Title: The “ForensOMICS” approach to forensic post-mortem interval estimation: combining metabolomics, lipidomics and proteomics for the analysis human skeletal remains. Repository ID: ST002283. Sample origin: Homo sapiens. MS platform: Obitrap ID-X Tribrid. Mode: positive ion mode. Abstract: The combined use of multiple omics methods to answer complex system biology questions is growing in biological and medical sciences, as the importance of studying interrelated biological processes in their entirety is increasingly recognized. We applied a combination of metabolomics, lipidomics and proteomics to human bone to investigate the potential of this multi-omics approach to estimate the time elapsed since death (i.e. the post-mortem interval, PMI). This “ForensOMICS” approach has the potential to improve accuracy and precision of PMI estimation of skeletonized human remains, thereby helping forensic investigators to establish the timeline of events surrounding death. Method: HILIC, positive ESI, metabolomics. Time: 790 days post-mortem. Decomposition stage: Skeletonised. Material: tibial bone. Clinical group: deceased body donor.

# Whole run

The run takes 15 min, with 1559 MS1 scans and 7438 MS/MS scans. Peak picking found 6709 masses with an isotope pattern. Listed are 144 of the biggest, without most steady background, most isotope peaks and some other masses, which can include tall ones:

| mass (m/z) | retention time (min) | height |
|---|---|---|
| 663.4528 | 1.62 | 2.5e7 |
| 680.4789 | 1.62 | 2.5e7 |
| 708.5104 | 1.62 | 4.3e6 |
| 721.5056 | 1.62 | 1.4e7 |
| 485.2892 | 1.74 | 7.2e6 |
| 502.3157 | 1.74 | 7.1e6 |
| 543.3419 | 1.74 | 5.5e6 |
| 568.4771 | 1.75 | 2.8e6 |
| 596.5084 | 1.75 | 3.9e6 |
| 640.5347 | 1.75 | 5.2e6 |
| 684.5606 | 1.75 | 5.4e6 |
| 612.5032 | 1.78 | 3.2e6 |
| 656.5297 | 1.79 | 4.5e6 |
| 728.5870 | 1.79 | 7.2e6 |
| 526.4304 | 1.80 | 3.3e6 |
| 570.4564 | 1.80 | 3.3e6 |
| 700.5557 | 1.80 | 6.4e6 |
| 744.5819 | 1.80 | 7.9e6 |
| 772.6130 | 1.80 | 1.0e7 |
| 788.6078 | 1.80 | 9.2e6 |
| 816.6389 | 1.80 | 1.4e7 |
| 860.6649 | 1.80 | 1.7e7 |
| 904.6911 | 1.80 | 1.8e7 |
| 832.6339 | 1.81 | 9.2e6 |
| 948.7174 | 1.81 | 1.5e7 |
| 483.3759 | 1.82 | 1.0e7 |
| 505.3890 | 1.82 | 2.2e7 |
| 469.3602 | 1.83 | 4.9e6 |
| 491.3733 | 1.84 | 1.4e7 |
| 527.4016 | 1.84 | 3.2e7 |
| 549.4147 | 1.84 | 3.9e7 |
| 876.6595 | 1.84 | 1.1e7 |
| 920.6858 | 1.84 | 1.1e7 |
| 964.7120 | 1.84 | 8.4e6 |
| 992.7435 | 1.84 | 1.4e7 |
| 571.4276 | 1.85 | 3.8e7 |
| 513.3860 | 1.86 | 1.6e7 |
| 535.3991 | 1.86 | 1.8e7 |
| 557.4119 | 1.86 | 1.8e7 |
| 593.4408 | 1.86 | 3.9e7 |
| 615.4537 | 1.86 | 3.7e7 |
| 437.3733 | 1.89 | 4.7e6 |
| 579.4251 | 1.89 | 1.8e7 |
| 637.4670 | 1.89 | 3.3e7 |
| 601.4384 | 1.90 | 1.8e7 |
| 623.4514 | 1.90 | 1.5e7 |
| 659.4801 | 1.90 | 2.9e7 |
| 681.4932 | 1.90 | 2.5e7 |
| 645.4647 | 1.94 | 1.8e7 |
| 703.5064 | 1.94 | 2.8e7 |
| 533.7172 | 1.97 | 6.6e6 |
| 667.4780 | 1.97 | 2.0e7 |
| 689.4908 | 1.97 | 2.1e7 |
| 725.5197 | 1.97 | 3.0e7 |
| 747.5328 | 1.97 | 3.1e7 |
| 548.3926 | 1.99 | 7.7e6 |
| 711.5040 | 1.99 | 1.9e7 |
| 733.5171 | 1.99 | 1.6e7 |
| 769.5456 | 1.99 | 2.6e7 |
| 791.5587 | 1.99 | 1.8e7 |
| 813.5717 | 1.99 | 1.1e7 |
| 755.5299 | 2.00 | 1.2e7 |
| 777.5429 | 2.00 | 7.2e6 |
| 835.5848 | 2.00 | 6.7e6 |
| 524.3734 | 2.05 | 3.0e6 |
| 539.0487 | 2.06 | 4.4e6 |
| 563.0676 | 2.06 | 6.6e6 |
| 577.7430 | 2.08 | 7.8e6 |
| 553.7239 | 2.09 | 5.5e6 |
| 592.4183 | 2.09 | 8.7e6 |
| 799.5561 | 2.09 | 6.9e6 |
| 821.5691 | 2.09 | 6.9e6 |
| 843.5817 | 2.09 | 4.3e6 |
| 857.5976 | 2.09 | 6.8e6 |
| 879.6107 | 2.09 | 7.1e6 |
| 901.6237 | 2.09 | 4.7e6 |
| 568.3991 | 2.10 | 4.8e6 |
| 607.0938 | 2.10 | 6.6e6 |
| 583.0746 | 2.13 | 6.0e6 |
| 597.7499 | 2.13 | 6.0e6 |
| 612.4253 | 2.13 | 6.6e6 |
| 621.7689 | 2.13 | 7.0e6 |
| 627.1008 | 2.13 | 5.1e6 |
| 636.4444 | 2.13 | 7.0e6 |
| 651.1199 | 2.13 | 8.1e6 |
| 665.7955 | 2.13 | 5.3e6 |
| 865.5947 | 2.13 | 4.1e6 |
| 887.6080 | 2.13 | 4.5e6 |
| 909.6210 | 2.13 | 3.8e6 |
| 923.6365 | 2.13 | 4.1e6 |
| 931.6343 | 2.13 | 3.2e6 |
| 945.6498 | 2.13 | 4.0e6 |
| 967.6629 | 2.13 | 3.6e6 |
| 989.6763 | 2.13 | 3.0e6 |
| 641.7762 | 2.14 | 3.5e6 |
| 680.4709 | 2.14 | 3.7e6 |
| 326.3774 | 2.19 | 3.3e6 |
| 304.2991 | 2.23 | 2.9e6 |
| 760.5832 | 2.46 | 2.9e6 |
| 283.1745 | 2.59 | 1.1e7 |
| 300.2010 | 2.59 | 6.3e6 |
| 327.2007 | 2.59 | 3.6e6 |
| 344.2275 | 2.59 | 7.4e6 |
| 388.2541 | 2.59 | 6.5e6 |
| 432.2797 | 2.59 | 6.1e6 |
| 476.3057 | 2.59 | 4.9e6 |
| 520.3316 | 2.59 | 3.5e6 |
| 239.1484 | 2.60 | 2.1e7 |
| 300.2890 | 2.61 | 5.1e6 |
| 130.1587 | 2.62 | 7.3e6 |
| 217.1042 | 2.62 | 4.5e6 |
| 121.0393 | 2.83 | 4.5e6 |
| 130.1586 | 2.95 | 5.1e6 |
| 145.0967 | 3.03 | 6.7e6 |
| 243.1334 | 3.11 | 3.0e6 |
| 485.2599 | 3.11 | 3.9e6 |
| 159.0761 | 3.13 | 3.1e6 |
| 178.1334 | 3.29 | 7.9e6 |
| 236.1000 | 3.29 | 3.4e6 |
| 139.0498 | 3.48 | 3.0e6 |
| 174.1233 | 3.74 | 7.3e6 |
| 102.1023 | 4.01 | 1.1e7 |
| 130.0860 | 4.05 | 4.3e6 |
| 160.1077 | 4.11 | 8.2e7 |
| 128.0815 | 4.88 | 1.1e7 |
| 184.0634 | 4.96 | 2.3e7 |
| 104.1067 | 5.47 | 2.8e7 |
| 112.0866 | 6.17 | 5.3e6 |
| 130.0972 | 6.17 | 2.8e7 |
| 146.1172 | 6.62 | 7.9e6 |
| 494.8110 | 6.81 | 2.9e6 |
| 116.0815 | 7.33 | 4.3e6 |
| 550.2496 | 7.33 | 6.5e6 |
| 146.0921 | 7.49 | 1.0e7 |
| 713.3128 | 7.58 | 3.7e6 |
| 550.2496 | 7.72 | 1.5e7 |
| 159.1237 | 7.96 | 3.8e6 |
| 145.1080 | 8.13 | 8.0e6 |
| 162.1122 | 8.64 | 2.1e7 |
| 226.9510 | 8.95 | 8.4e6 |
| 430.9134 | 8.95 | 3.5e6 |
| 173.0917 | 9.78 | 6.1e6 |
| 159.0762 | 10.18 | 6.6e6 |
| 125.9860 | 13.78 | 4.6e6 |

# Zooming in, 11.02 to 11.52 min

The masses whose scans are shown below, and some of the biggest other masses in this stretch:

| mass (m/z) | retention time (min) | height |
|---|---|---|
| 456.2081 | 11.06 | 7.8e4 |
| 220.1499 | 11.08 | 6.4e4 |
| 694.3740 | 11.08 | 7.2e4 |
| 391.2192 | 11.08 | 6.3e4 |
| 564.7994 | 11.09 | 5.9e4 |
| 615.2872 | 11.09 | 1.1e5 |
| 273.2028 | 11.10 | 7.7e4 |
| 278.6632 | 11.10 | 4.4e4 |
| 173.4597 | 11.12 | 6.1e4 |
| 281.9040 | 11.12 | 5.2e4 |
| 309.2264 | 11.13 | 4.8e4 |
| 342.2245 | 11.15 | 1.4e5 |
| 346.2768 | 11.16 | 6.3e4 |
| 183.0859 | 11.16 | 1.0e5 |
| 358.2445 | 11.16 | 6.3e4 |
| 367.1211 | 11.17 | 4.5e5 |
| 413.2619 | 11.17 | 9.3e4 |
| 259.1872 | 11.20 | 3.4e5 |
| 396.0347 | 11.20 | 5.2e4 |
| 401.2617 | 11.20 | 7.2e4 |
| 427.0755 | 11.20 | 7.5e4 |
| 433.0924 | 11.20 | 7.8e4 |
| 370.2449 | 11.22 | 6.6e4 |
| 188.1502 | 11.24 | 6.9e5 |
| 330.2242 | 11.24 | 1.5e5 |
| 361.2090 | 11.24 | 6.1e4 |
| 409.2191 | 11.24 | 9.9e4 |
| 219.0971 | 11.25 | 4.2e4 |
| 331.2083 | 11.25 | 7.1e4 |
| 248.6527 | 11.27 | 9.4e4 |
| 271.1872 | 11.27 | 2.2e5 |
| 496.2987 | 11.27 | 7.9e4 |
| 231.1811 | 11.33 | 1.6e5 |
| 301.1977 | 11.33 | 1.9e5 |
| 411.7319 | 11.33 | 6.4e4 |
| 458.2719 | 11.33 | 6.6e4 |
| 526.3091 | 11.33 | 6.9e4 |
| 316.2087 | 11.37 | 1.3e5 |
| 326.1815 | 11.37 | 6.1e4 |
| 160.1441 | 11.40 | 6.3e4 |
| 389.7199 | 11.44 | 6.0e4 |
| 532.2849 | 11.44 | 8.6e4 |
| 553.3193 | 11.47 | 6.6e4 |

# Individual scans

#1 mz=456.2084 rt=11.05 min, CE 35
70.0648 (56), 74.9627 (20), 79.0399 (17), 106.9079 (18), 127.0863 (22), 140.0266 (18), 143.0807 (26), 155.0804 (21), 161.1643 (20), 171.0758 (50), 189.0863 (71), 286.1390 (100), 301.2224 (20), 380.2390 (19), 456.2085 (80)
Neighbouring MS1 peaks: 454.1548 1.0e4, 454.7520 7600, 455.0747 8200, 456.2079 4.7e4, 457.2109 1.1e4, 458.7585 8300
Likely formula C19H29N5O8 ([M+H]+, ion C19H30N5O8+). A better scan would help confirm this. Confidence 0.92.
Peak assignments: 70.0648 C4H8N+; 127.0863 C6H11N2O+; 143.0807 C6H11N2O2+; 155.0804 C7H11N2O2+; 161.1643 C8H21N2O+; 171.0758 C7H11N2O3+; 189.0863 C7H13N2O4+; 286.1390 C12H20N3O5+; 456.2085 precursor

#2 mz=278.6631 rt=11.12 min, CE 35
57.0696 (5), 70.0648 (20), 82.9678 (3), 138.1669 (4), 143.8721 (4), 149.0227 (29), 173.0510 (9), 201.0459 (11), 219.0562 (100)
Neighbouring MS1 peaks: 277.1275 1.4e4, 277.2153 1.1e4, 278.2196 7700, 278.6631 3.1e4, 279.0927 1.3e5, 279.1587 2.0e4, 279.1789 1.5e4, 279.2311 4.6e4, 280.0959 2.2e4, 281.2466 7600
Formula: undetermined. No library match. The spectrum may be mixed.

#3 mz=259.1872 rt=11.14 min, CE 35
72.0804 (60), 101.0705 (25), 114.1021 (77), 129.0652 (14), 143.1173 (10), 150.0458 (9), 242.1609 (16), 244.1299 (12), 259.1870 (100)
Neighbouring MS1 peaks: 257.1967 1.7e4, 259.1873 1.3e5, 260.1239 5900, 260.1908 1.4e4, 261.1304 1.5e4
Likely formula C10H22N6O2 ([M+H]+, ion C10H23N6O2+). Confidence 0.84.
Peak assignments: 72.0804 C4H10N+; 101.0705 C4H9N2O+; 114.1021 C5H12N3+; 129.0652 C5H9N2O2+; 143.1173 C7H15N2O+; 242.1609 C10H20N5O2+ loss of NH3; 259.1870 precursor

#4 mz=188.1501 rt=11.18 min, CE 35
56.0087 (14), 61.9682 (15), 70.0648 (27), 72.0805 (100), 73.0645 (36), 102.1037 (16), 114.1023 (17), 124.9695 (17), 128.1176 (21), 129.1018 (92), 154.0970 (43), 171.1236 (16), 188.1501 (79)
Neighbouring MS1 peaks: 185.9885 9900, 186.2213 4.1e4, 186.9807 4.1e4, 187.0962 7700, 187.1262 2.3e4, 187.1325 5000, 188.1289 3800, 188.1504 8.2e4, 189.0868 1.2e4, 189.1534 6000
Likely formula C7H17N5O ([M+H]+, ion C7H18N5O+). Confidence 0.95.
Peak assignments: 70.0648 C4H8N+; 72.0805 C4H10N+; 73.0645 C4H9O+; 114.1023 C5H12N3+ loss of C2H6N2O; 128.1176 C6H14N3+ loss of CH4N2O; 129.1018 C6H13N2O+ loss of CH5N3; 171.1236 C7H15N4O+ loss of NH3; 188.1501 precursor
Candidates for C7H17N5O [M+H]+, with the chance of each: N=C(N)NCCCCNC(=O)CN (in silico) (12%); N=C(N)NCC(=O)NCCCCN (in silico) (10%); not listed (78%)

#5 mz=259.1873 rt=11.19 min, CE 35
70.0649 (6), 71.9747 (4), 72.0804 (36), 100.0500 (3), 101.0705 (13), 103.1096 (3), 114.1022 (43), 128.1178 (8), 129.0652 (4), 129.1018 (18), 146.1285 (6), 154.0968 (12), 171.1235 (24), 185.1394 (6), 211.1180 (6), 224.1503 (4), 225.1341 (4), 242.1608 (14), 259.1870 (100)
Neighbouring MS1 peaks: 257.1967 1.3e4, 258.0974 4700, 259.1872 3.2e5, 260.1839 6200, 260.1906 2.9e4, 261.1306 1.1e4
Likely formula C10H22N6O2 ([M+H]+, ion C10H23N6O2+). Confidence 0.98.
Peak assignments: 70.0649 C4H8N+; 72.0804 C4H10N+; 100.0500 C3H6N3O+; 101.0705 C4H9N2O+; 114.1022 C5H12N3+; 128.1178 C6H14N3+; 129.0652 C5H9N2O2+; 129.1018 C6H13N2O+; 146.1285 C6H16N3O+; 154.0968 C7H12N3O+; 171.1235 C7H15N4O+ loss of C3H8N2O; 185.1394 C8H17N4O+ loss of C2H6N2O; 224.1503 C10H18N5O+ loss of H2O + NH3; 242.1608 C10H20N5O2+ loss of NH3; 259.1870 precursor
Candidates for C10H22N6O2 [M+H]+, with the chance of each: CC(N)C(=O)NCC(=O)NCCCCN=C(N)N (in silico) (19%); not listed (81%)

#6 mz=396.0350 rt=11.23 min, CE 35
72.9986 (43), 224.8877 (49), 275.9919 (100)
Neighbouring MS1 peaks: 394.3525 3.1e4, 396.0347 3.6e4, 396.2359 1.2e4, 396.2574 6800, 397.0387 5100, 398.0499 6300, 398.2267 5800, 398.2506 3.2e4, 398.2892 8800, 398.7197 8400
Reads as inorganic or metal-containing ion. A better scan would help confirm this. Confidence 0.78.

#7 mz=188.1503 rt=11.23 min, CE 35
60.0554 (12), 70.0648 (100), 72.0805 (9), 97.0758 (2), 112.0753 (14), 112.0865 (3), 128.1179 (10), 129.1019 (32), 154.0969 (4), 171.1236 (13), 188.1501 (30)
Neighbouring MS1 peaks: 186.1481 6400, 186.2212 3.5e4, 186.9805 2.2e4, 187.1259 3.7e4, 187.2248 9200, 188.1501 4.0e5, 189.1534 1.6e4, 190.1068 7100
The ion is C7H18N5O+. Confidence 1.00.
Peak assignments: 70.0648 C4H8N+; 72.0805 C4H10N+; 128.1179 C6H14N3+ loss of CH4N2O; 129.1019 C6H13N2O+ loss of CH5N3; 171.1236 C7H15N4O+ loss of NH3; 188.1501 precursor

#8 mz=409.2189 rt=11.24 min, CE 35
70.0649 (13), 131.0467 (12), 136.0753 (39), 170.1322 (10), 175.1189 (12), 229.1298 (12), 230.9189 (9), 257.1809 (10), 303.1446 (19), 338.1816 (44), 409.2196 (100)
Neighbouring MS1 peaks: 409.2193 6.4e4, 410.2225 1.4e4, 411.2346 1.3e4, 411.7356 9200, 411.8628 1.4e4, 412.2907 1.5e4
Likely formula C18H28N6O5 ([M+H]+, ion C18H29N6O5+). Confidence 0.97.
Peak assignments: 70.0649 C4H8N+; 131.0467 C7H5N3+•; 136.0753 C8H10NO+; 175.1189 C6H15N4O2+; 303.1446 C15H19N4O3+; 338.1816 C15H24N5O4+ loss of C3H5NO; 409.2196 precursor
Candidates for C18H28N6O5 [M+H]+, with the chance of each: Tyr-Arg-Ala, CC(NC(=O)C(CCCN=C(N)N)NC(=O)C(N)Cc1ccc(O)cc1)C(=O)O (46%); not listed (54%)

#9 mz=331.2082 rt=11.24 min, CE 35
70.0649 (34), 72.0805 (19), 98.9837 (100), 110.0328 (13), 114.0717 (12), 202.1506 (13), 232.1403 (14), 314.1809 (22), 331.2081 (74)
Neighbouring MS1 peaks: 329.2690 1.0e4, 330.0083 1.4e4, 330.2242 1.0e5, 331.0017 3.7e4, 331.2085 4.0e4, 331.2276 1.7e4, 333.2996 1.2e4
Formula: undetermined. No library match. The spectrum may be mixed.

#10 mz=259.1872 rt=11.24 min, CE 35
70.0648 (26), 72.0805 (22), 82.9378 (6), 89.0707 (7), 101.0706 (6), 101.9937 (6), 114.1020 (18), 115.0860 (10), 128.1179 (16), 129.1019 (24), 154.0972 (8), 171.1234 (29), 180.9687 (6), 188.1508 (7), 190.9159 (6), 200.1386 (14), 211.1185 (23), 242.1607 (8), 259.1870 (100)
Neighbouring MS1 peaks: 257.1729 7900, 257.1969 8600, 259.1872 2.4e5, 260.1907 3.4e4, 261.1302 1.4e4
Likely formula C10H22N6O2 ([M+H]+, ion C10H23N6O2+). Confidence 0.97. Class: Carboxylic acids and derivatives.
Peak assignments: 70.0648 C4H8N+; 72.0805 C4H10N+; 89.0707 C3H9N2O+; 101.0706 C4H9N2O+; 114.1020 C5H12N3+; 115.0860 C5H11N2O+; 128.1179 C6H14N3+; 129.1019 C6H13N2O+; 154.0972 C7H12N3O+; 171.1234 C7H15N4O+ loss of C3H8N2O; 188.1508 C7H18N5O+ loss of C3H5NO; 200.1386 C9H18N3O2+ loss of CH5N3; 242.1607 C10H20N5O2+ loss of NH3; 259.1870 precursor

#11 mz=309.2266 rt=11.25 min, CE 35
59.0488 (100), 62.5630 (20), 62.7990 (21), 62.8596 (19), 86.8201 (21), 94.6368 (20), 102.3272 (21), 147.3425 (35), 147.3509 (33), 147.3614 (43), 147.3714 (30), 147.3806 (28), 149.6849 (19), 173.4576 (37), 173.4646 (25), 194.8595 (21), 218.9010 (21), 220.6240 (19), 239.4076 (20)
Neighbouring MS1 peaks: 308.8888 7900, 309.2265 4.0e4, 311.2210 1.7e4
[M+H]+ of C15H32O6; best candidate, uncertain: PPG (5), CC(O)COC(C)COC(C)COC(C)COC(C)CO. Much of the strong signal is not assigned to this ion.

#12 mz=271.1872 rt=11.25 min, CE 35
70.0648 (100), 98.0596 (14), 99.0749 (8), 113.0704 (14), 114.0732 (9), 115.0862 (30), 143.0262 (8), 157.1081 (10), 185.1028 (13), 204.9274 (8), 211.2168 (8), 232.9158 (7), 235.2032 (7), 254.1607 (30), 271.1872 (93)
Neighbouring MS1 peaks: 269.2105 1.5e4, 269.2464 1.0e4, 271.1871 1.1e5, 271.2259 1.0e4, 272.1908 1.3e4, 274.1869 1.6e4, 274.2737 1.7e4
Likely formula C11H22N6O2 ([M+H]+, ion C11H23N6O2+). Confidence 0.94.
Peak assignments: 70.0648 C4H8N+; 98.0596 C5H8NO+; 113.0704 C5H9N2O+; 115.0862 C5H11N2O+; 157.1081 C6H13N4O+; 185.1028 C7H13N4O2+ loss of C4H10N2; 254.1607 C11H20N5O2+ loss of NH3; 271.1872 precursor
Candidates for C11H22N6O2 [M+H]+, with the chance of each: NC(N)=NCCCC(N)C(=O)NC(=O)C1CCCN1 (in silico) (6%); N=C(N)NCCCC(NC(=O)C1CCCN1)C(N)=O (in silico) (5%); not listed (89%)

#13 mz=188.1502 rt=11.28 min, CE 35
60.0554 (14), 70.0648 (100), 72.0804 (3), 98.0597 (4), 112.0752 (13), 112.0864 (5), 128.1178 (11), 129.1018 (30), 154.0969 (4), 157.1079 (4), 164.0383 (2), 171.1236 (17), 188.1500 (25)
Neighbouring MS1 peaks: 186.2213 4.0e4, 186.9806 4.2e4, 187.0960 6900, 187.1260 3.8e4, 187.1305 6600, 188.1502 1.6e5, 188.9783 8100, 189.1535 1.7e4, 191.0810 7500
The ion is C7H18N5O+. Confidence 1.00.
Peak assignments: 70.0648 C4H8N+; 98.0597 C5H8NO+ loss of C2H10N4; 112.0864 C5H10N3+ loss of C2H8N2O; 128.1178 C6H14N3+ loss of CH4N2O; 129.1018 C6H13N2O+ loss of CH5N3; 157.1079 C6H13N4O+ loss of CH5N; 171.1236 C7H15N4O+ loss of NH3; 188.1500 precursor

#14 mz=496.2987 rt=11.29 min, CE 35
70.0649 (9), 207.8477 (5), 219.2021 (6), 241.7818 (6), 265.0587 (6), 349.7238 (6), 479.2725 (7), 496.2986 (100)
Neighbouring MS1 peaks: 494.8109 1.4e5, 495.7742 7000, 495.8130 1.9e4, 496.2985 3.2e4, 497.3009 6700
Ion formula probably C21H38N9O5+. A better scan would help confirm this.

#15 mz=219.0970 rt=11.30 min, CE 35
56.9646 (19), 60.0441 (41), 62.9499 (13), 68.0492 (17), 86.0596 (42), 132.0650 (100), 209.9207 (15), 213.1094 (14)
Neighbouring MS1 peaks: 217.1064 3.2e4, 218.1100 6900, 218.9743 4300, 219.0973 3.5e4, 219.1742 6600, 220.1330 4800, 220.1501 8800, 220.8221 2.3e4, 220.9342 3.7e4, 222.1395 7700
Likely formula C8H14N2O5 ([M+H]+, ion C8H15N2O5+). Confidence 0.76.
Peak assignments: 60.0441 C2H6NO+; 68.0492 C4H6N+; 86.0596 C4H8NO+; 132.0650 C5H10NO3+ loss of C3H5NO2
Candidates for C8H14N2O5 [M+H]+, with the chance of each: Serinyl-Hydroxyproline, NC(CO)C(=O)N1CC(O)CC1C(=O)O (42%); Hydroxyprolyl-Serine, O=C(O)C(CO)NC(=O)C1CC(O)CN1 (6%); not listed (52%)

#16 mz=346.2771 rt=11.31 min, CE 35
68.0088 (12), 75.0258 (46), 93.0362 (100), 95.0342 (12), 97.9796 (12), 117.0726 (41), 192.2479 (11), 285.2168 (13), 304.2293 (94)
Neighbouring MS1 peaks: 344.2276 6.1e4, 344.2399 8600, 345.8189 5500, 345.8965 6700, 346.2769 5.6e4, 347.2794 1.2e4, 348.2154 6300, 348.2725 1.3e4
Precursor loses C3H6 to 304.2293. Ranked ion formulas (unconfirmed): C19H40NO2S+ 0.22. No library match.

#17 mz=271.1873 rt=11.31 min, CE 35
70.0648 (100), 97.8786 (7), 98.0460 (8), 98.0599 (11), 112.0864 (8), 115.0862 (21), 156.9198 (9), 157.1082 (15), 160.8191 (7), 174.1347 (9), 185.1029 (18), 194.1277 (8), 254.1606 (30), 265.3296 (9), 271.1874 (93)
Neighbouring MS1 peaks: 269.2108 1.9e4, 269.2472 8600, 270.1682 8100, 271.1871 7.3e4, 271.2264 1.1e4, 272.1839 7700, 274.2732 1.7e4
Likely formula C11H22N6O2 ([M+H]+, ion C11H23N6O2+). Confidence 0.94.
Peak assignments: 70.0648 C4H8N+; 98.0599 C5H8NO+; 112.0864 C5H10N3+; 115.0862 C5H11N2O+; 157.1082 C6H13N4O+; 174.1347 C6H16N5O+ loss of C5H7NO; 185.1029 C7H13N4O2+ loss of C4H10N2; 194.1277 C10H16N3O+ loss of CH7N3O; 254.1606 C11H20N5O2+ loss of NH3; 271.1874 precursor
Candidates for C11H22N6O2 [M+H]+, with the chance of each: NC(N)=NCCCC(N)C(=O)NC(=O)C1CCCN1 (in silico) (6%); N=C(N)NCCCC(NC(=O)C1CCCN1)C(N)=O (in silico) (5%); not listed (89%)

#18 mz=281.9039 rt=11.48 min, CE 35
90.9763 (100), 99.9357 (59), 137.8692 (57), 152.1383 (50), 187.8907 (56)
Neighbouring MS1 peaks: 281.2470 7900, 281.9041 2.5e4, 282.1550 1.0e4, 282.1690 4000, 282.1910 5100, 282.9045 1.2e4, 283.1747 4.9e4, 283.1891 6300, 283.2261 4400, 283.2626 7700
Reads as inorganic or metal-containing ion. Confidence 0.65.

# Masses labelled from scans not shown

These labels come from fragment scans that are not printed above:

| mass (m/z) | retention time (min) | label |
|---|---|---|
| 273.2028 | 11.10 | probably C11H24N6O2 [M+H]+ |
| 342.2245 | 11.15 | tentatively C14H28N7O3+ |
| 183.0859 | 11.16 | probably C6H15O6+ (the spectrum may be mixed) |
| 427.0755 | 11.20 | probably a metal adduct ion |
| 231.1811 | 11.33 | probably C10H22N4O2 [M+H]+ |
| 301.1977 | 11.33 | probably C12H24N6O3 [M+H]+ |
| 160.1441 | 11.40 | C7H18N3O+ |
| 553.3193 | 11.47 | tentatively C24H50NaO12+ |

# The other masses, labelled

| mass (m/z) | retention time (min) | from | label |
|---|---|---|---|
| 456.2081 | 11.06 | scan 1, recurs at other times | probably C19H29N5O8 [M+H]+ (perhaps background, or a peak's tail) |
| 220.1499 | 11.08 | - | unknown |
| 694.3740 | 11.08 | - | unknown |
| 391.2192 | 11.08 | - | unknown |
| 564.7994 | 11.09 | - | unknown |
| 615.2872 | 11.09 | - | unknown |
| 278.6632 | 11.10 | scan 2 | unknown |
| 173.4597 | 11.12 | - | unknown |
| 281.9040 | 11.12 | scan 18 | probably an inorganic or metal-containing ion |
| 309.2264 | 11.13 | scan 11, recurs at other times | tentatively PPG (5), C15H32O6 [M+H]+ (the spectrum may be mixed), usually a lab contaminant (perhaps background, or a peak's tail) |
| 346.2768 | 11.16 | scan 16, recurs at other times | unknown (perhaps background, or a peak's tail) |
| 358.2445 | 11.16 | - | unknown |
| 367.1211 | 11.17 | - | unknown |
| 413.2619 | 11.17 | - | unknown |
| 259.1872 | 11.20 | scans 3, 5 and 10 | probably C10H22N6O2 [M+H]+ |
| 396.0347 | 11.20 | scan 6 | probably an inorganic or metal-containing ion |
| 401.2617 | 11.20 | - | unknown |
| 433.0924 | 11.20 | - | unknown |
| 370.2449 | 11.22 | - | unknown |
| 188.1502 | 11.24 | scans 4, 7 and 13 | probably C7H17N5O [M+H]+ |
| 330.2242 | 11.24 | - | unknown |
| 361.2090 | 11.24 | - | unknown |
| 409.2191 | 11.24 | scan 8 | probably C18H28N6O5 [M+H]+ |
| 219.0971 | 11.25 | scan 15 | probably C8H14N2O5 [M+H]+ |
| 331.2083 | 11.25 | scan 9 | unknown |
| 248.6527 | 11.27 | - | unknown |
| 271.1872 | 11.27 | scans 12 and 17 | probably C11H22N6O2 [M+H]+ |
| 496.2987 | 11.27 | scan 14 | tentatively C21H38N9O5+ |
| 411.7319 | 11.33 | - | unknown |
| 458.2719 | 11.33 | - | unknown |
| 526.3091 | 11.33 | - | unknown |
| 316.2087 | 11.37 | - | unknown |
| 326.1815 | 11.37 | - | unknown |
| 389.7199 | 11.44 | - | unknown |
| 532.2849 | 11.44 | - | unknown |